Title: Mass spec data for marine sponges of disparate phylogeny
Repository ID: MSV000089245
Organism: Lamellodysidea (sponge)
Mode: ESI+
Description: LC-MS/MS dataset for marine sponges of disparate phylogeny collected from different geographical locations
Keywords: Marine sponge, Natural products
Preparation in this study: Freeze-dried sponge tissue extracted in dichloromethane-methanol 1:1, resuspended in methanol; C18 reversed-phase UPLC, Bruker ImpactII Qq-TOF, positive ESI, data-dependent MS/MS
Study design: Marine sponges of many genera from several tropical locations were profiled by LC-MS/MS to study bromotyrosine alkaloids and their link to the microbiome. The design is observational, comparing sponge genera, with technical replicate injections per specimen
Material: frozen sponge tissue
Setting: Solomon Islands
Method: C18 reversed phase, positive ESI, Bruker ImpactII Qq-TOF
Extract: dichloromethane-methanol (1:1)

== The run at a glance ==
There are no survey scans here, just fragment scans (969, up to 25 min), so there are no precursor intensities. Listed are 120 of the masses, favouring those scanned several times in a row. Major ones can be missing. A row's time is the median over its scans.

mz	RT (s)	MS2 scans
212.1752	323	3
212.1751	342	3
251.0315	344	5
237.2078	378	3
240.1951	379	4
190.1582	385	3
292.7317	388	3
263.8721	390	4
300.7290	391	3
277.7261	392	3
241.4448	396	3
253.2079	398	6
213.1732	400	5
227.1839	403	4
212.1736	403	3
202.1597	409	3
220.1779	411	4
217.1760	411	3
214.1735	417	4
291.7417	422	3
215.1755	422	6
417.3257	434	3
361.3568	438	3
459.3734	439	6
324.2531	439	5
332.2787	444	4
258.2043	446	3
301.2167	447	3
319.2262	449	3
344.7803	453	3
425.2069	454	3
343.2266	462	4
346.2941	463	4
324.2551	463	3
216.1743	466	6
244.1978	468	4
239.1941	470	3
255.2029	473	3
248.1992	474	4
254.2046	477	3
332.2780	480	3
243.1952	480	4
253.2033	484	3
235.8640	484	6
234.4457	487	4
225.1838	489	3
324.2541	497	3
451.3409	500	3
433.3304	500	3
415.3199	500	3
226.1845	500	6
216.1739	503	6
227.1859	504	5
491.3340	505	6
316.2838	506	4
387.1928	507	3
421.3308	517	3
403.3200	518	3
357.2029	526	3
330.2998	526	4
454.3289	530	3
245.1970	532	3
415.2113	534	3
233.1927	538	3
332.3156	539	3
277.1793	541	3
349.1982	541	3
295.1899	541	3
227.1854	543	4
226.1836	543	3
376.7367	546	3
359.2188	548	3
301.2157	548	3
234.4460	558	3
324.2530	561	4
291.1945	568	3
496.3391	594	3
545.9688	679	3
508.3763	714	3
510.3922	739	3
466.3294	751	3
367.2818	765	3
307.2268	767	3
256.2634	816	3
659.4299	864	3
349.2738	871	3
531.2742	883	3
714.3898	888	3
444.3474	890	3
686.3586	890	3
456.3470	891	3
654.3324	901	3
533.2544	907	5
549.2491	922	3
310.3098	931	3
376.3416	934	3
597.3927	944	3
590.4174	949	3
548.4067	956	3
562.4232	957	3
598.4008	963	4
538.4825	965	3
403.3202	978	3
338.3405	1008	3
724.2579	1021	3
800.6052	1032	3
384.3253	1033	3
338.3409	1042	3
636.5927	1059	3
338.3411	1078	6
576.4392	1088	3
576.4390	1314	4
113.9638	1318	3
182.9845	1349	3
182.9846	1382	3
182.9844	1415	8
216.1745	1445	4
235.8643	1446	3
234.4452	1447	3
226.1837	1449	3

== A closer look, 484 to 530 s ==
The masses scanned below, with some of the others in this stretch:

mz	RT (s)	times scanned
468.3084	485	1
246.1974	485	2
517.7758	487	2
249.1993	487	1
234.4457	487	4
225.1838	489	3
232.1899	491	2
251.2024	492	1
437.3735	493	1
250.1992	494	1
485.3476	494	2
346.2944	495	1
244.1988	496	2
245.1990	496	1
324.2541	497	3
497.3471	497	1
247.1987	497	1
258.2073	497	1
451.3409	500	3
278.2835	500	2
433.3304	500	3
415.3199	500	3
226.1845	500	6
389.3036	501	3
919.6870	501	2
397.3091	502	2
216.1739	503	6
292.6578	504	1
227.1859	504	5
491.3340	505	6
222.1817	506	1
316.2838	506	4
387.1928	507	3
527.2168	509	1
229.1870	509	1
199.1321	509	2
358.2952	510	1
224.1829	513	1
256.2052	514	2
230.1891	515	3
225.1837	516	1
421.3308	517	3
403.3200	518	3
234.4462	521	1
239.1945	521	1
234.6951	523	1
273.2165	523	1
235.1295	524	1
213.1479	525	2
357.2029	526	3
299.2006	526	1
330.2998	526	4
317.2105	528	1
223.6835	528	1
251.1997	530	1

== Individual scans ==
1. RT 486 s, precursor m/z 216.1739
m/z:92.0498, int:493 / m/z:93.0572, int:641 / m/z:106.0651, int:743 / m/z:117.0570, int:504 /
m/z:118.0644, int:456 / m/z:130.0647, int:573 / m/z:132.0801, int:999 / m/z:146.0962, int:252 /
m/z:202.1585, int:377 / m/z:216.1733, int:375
Assigned product ions: 106.0651 C7H8N+, 92.0498 C6H6N+. Ion C15H22N+, likely [M+H]+ of C15H21N; structure open. (p = 0.82)

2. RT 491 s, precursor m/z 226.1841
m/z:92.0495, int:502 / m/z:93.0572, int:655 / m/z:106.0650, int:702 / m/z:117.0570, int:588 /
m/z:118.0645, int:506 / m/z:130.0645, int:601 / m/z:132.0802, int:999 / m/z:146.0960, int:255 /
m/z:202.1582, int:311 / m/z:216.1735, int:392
No confident formula. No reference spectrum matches.

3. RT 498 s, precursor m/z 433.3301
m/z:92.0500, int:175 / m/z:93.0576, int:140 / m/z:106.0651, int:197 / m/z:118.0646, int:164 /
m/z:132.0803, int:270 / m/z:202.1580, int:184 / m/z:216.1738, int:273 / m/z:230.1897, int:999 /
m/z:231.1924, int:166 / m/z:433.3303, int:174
Fragments with one fitting formula: 118.0646 C8H8N+, 106.0651 C7H8N+, 92.0500 C6H6N+. No confident formula. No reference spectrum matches.

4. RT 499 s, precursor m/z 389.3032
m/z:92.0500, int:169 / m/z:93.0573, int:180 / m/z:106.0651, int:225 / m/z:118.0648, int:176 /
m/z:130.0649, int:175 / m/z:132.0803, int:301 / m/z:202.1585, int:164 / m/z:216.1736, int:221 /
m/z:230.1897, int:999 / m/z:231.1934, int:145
Fragments with one fitting formula: 118.0648 C8H8N+, 106.0651 C7H8N+, 92.0500 C6H6N+. No confident formula. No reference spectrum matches.

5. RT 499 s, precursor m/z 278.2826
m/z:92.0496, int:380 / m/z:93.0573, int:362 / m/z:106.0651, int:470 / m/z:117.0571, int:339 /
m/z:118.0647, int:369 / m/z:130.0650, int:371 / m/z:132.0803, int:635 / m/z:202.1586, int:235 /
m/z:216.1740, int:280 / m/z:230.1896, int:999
Ion formula probably C19H36N+. A better scan would help confirm this.

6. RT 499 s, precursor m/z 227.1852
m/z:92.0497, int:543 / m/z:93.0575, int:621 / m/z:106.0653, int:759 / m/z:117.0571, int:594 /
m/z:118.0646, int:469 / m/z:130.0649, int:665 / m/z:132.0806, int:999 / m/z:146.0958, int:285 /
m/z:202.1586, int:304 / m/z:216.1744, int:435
No confident formula. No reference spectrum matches.

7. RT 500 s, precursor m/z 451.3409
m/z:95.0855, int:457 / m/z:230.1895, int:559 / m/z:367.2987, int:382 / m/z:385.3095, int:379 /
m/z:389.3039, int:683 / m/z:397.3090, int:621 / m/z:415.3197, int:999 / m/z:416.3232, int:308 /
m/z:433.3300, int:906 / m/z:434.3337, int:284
Assigned product ions: 433.3300 C27H45O4+, 415.3197 C27H43O3+, 397.3090 C27H41O2+, 389.3039 C25H41O3+. The ion is C27H47O5+. (p = 1.00)

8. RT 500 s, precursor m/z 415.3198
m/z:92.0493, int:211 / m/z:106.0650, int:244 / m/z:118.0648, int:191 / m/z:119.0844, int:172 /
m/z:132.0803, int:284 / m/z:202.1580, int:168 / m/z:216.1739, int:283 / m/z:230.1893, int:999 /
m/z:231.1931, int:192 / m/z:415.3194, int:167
Fragments with one fitting formula: 118.0648 C8H8N+, 106.0650 C7H8N+, 92.0493 C6H6N+. No confident formula. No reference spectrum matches.

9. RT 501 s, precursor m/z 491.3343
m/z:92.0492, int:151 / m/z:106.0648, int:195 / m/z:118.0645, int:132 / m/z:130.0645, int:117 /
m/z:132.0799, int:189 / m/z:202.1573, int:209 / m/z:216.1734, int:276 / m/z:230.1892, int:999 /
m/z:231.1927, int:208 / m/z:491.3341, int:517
Fragments with one fitting formula: 118.0645 C8H8N+, 106.0648 C7H8N+, 92.0492 C6H6N+. No confident formula. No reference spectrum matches.

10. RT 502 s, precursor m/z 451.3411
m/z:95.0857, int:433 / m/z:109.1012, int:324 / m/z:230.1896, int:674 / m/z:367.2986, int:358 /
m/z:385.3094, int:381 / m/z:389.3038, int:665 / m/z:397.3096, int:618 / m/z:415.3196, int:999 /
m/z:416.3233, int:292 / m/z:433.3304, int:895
Fragment formulas: 433.3304 C27H45O4+, 415.3196 C27H43O3+. The ion is C27H47O5+. (p = 1.00)

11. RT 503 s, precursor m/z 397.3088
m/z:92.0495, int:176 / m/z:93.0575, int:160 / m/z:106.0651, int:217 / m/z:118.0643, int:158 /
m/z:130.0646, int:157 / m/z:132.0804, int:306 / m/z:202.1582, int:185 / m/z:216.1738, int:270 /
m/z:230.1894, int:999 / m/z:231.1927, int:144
Fragments with one fitting formula: 118.0643 C8H8N+, 106.0651 C7H8N+, 92.0495 C6H6N+. No confident formula. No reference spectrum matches.

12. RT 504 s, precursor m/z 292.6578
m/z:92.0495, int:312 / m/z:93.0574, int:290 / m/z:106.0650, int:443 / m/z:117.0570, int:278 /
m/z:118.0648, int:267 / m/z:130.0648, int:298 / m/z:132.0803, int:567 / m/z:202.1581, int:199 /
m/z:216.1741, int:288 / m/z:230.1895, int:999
Fragments with one fitting formula: 92.0495 C6H6N+. No confident formula. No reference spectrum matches.

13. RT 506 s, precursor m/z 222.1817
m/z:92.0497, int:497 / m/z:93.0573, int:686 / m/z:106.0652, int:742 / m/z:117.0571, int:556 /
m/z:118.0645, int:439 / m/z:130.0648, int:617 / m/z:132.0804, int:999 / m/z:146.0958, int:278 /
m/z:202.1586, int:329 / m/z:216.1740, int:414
No confident formula. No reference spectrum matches.

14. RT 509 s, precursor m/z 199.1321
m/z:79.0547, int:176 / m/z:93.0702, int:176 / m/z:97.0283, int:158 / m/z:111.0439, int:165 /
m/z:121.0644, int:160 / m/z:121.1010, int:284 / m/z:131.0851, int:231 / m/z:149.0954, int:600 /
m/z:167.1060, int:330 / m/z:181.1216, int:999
Fragments: 181.1216 C11H17O2+, 167.1060 C10H15O2+, 149.0954 C10H13O+, 121.1010 C9H13+. The ion is C11H19O3+. (p = 1.00)

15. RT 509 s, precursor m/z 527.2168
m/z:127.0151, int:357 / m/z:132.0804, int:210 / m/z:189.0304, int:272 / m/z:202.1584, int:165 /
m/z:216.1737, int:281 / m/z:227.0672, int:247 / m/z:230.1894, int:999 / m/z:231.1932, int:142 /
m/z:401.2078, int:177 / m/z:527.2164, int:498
Ion formula probably C22H41O10P2+. A better scan would help confirm this.

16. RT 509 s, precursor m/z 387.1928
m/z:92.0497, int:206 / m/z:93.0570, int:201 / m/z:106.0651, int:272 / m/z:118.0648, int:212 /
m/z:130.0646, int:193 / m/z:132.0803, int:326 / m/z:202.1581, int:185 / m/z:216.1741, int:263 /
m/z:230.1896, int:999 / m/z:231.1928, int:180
Ion formula probably C21H27N2O5+. A better scan would help confirm this. (p = 0.63)

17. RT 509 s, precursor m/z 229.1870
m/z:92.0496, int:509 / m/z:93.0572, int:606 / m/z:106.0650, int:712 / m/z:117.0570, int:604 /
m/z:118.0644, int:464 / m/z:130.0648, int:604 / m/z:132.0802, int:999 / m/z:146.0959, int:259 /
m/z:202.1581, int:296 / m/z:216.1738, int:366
No confident formula. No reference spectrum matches.

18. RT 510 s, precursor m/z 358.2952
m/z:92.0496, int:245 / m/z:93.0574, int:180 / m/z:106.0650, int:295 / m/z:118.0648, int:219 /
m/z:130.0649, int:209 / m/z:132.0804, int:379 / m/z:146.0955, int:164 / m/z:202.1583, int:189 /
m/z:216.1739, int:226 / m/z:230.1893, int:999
Ion formula probably C20H40NO4+. A better scan would help confirm this. (p = 0.68)

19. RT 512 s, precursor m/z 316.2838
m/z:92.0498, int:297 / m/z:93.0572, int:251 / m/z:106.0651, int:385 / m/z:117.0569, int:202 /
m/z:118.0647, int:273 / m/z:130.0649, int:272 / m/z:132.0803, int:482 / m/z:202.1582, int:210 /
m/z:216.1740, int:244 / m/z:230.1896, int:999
Fragments with one fitting formula: 106.0651 C7H8N+, 92.0498 C6H6N+. No confident formula. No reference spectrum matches.

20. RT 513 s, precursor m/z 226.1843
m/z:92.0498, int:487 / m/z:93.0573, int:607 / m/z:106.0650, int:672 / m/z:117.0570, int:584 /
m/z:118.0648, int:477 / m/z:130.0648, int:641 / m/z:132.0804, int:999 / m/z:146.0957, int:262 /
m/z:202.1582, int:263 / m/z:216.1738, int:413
No confident formula. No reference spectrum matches.

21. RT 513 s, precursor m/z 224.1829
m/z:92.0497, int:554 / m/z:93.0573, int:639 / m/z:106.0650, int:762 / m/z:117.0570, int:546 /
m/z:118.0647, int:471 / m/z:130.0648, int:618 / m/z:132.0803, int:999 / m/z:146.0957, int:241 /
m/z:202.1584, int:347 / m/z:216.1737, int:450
No confident formula. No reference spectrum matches.

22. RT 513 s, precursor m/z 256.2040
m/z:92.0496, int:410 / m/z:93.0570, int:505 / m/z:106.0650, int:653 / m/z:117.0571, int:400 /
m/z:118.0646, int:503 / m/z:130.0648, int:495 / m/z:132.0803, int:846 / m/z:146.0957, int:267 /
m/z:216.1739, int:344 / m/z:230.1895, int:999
Ion formula probably C16H27NNa+. Another ion of the same compound would help confirm this.

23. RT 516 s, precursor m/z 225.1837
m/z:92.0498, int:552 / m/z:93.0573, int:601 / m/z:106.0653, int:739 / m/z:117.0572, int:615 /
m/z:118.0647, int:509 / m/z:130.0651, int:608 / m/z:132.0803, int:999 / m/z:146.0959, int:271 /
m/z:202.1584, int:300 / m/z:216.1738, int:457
No confident formula. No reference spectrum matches.

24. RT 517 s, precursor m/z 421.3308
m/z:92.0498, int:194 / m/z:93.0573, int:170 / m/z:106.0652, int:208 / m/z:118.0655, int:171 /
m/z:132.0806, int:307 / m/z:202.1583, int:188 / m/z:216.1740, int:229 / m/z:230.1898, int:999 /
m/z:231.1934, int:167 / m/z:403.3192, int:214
Neutral losses: H2O to 403.3192. Fragments with one fitting formula: 118.0655 C8H8N+, 106.0652 C7H8N+, 92.0498 C6H6N+. No confident formula. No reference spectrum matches.

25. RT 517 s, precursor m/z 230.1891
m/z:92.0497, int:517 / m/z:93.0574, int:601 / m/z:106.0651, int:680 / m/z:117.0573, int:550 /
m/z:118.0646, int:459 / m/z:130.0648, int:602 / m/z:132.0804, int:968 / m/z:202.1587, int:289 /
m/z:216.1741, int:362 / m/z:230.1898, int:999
Assigned ions: 106.0651 C7H8N+, 92.0497 C6H6N+. Ion C16H24N+, likely [M+H]+ of C16H23N; structure open. (p = 0.78)

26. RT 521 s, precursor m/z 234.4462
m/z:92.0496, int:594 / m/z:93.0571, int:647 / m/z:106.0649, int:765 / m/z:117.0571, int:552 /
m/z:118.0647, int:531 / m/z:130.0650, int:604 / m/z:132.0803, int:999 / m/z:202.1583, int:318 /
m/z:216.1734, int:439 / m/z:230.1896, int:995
No confident formula. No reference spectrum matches.

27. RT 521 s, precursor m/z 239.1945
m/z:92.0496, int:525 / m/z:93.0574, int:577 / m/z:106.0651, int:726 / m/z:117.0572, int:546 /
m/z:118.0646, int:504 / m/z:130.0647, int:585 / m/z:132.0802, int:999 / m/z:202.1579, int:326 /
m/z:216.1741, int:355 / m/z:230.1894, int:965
No confident formula. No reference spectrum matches.

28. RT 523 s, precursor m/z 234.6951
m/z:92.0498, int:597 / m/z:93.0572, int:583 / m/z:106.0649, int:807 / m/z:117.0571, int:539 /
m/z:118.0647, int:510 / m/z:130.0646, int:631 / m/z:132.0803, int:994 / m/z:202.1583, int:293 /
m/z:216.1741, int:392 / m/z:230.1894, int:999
No confident formula. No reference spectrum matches.

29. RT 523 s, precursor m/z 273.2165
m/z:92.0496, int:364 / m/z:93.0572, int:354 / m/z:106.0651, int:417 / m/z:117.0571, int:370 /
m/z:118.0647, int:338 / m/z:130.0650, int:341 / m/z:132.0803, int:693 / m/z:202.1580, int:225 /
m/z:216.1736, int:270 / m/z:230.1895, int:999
No confident formula. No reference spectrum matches.

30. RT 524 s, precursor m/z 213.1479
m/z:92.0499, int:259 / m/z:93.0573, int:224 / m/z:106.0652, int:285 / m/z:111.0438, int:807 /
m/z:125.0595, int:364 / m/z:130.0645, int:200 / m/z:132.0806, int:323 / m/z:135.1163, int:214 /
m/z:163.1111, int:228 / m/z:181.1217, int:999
Assigned ions: 181.1217 C11H17O2+, 125.0595 C7H9O2+, 111.0438 C6H7O2+. Ion C12H21O3+, likely [M+H]+ of C12H20O3; structure open. (p = 0.94)

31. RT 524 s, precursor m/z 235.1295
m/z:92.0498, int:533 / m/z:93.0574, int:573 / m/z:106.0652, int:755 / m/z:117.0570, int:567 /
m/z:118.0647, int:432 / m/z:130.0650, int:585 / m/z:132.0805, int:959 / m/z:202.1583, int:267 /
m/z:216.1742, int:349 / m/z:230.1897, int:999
Appears at about the same time as scan 30, and the two masses fit one molecule, C12H20O3, as [M+H]+ there and [M+Na]+ here. Going by this scan only: No confident formula. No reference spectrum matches.

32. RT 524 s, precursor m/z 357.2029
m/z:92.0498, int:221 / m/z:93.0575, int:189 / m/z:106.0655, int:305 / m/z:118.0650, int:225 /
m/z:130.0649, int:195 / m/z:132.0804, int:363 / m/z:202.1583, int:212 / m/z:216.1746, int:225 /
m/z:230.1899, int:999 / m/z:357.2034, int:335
Fragments with one fitting formula: 118.0650 C8H8N+, 106.0655 C7H8N+, 92.0498 C6H6N+. Formula candidates: C18H33N2OS2+, score 0.13; C17H29N2O6+, score 0.10. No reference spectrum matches.

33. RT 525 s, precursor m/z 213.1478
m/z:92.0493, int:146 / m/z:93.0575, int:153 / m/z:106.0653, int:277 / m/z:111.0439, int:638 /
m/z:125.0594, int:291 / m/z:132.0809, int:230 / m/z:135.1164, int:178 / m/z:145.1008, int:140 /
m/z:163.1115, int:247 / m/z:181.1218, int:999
Peaks explained: 181.1218 C11H17O2+, 163.1115 C11H15O+, 145.1008 C11H13+, 135.1164 C10H15+, 125.0594 C7H9O2+, 111.0439 C6H7O2+. Ion C12H21O3+, likely [M+H]+ of C12H20O3; structure open. (p = 0.94)

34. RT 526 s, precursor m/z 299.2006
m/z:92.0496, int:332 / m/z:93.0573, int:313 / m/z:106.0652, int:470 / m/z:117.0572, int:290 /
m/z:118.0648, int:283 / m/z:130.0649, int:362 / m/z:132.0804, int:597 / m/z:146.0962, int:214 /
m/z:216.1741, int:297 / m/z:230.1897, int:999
Fragments with one fitting formula: 106.0652 C7H8N+, 92.0496 C6H6N+. No confident formula. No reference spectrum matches.

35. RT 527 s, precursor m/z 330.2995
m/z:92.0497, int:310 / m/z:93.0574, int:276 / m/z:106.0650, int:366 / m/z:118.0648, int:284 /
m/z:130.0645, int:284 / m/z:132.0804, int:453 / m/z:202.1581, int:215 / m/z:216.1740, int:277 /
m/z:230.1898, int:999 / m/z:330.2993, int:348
Peaks explained: 106.0650 C7H8N+, 92.0497 C6H6N+. Ion formula probably C19H40NO3+.

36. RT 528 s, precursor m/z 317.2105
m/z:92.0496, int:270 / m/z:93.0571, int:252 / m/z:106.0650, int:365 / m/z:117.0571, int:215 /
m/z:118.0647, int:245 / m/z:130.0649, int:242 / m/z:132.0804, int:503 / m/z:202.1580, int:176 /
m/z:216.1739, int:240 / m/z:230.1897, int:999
Fragments with one fitting formula: 106.0650 C7H8N+, 92.0496 C6H6N+. No confident formula. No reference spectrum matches.

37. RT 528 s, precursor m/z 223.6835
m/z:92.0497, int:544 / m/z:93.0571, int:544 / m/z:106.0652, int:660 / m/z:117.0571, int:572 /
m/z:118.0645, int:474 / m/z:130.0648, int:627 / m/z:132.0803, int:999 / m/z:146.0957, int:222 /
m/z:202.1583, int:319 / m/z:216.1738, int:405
No confident formula. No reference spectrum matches.

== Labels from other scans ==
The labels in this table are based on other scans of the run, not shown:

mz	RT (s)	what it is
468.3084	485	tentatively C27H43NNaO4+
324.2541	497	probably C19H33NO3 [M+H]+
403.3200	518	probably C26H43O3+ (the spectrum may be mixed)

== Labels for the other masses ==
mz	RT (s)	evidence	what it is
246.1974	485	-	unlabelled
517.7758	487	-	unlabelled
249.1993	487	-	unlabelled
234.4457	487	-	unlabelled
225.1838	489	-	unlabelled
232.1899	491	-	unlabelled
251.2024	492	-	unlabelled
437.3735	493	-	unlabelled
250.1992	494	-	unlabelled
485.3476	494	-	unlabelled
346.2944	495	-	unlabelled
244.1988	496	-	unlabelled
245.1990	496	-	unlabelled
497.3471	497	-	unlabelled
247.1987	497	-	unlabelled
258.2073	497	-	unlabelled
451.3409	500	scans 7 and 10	C27H47O5+
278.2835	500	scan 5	tentatively C19H36N+
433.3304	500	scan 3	unlabelled
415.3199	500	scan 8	unlabelled
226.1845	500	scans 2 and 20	unlabelled
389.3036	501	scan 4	unlabelled
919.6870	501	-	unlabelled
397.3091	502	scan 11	unlabelled
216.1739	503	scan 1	probably C15H21N [M+H]+
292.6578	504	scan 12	unlabelled
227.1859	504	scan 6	unlabelled
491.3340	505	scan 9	unlabelled
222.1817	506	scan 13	unlabelled
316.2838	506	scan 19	unlabelled
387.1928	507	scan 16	tentatively C21H27N2O5+
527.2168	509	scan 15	tentatively C22H41O10P2+
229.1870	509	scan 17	unlabelled
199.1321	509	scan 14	C11H19O3+
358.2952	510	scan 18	tentatively C20H40NO4+
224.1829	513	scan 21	unlabelled
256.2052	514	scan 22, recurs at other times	tentatively C16H27NNa+ (perhaps background, or a peak's tail)
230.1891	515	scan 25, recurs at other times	probably C16H23N [M+H]+ (perhaps background, or a peak's tail)
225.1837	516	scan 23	unlabelled
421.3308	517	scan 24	unlabelled
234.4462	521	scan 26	unlabelled
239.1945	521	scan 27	unlabelled
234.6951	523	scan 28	unlabelled
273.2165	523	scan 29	unlabelled
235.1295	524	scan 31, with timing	probably [M+Na]+ of the molecule that gives 213.1479 (C12H20O3)
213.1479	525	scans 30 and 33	probably C12H20O3 [M+H]+
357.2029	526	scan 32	unlabelled
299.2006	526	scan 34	unlabelled
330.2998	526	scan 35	tentatively C19H40NO3+
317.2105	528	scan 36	unlabelled
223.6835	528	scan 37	unlabelled
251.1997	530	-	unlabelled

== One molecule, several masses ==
- At 525 s, 2 masses probably come from one molecule, C12H20O3: 213.1479 [M+H]+ and 235.1295 [M+Na]+.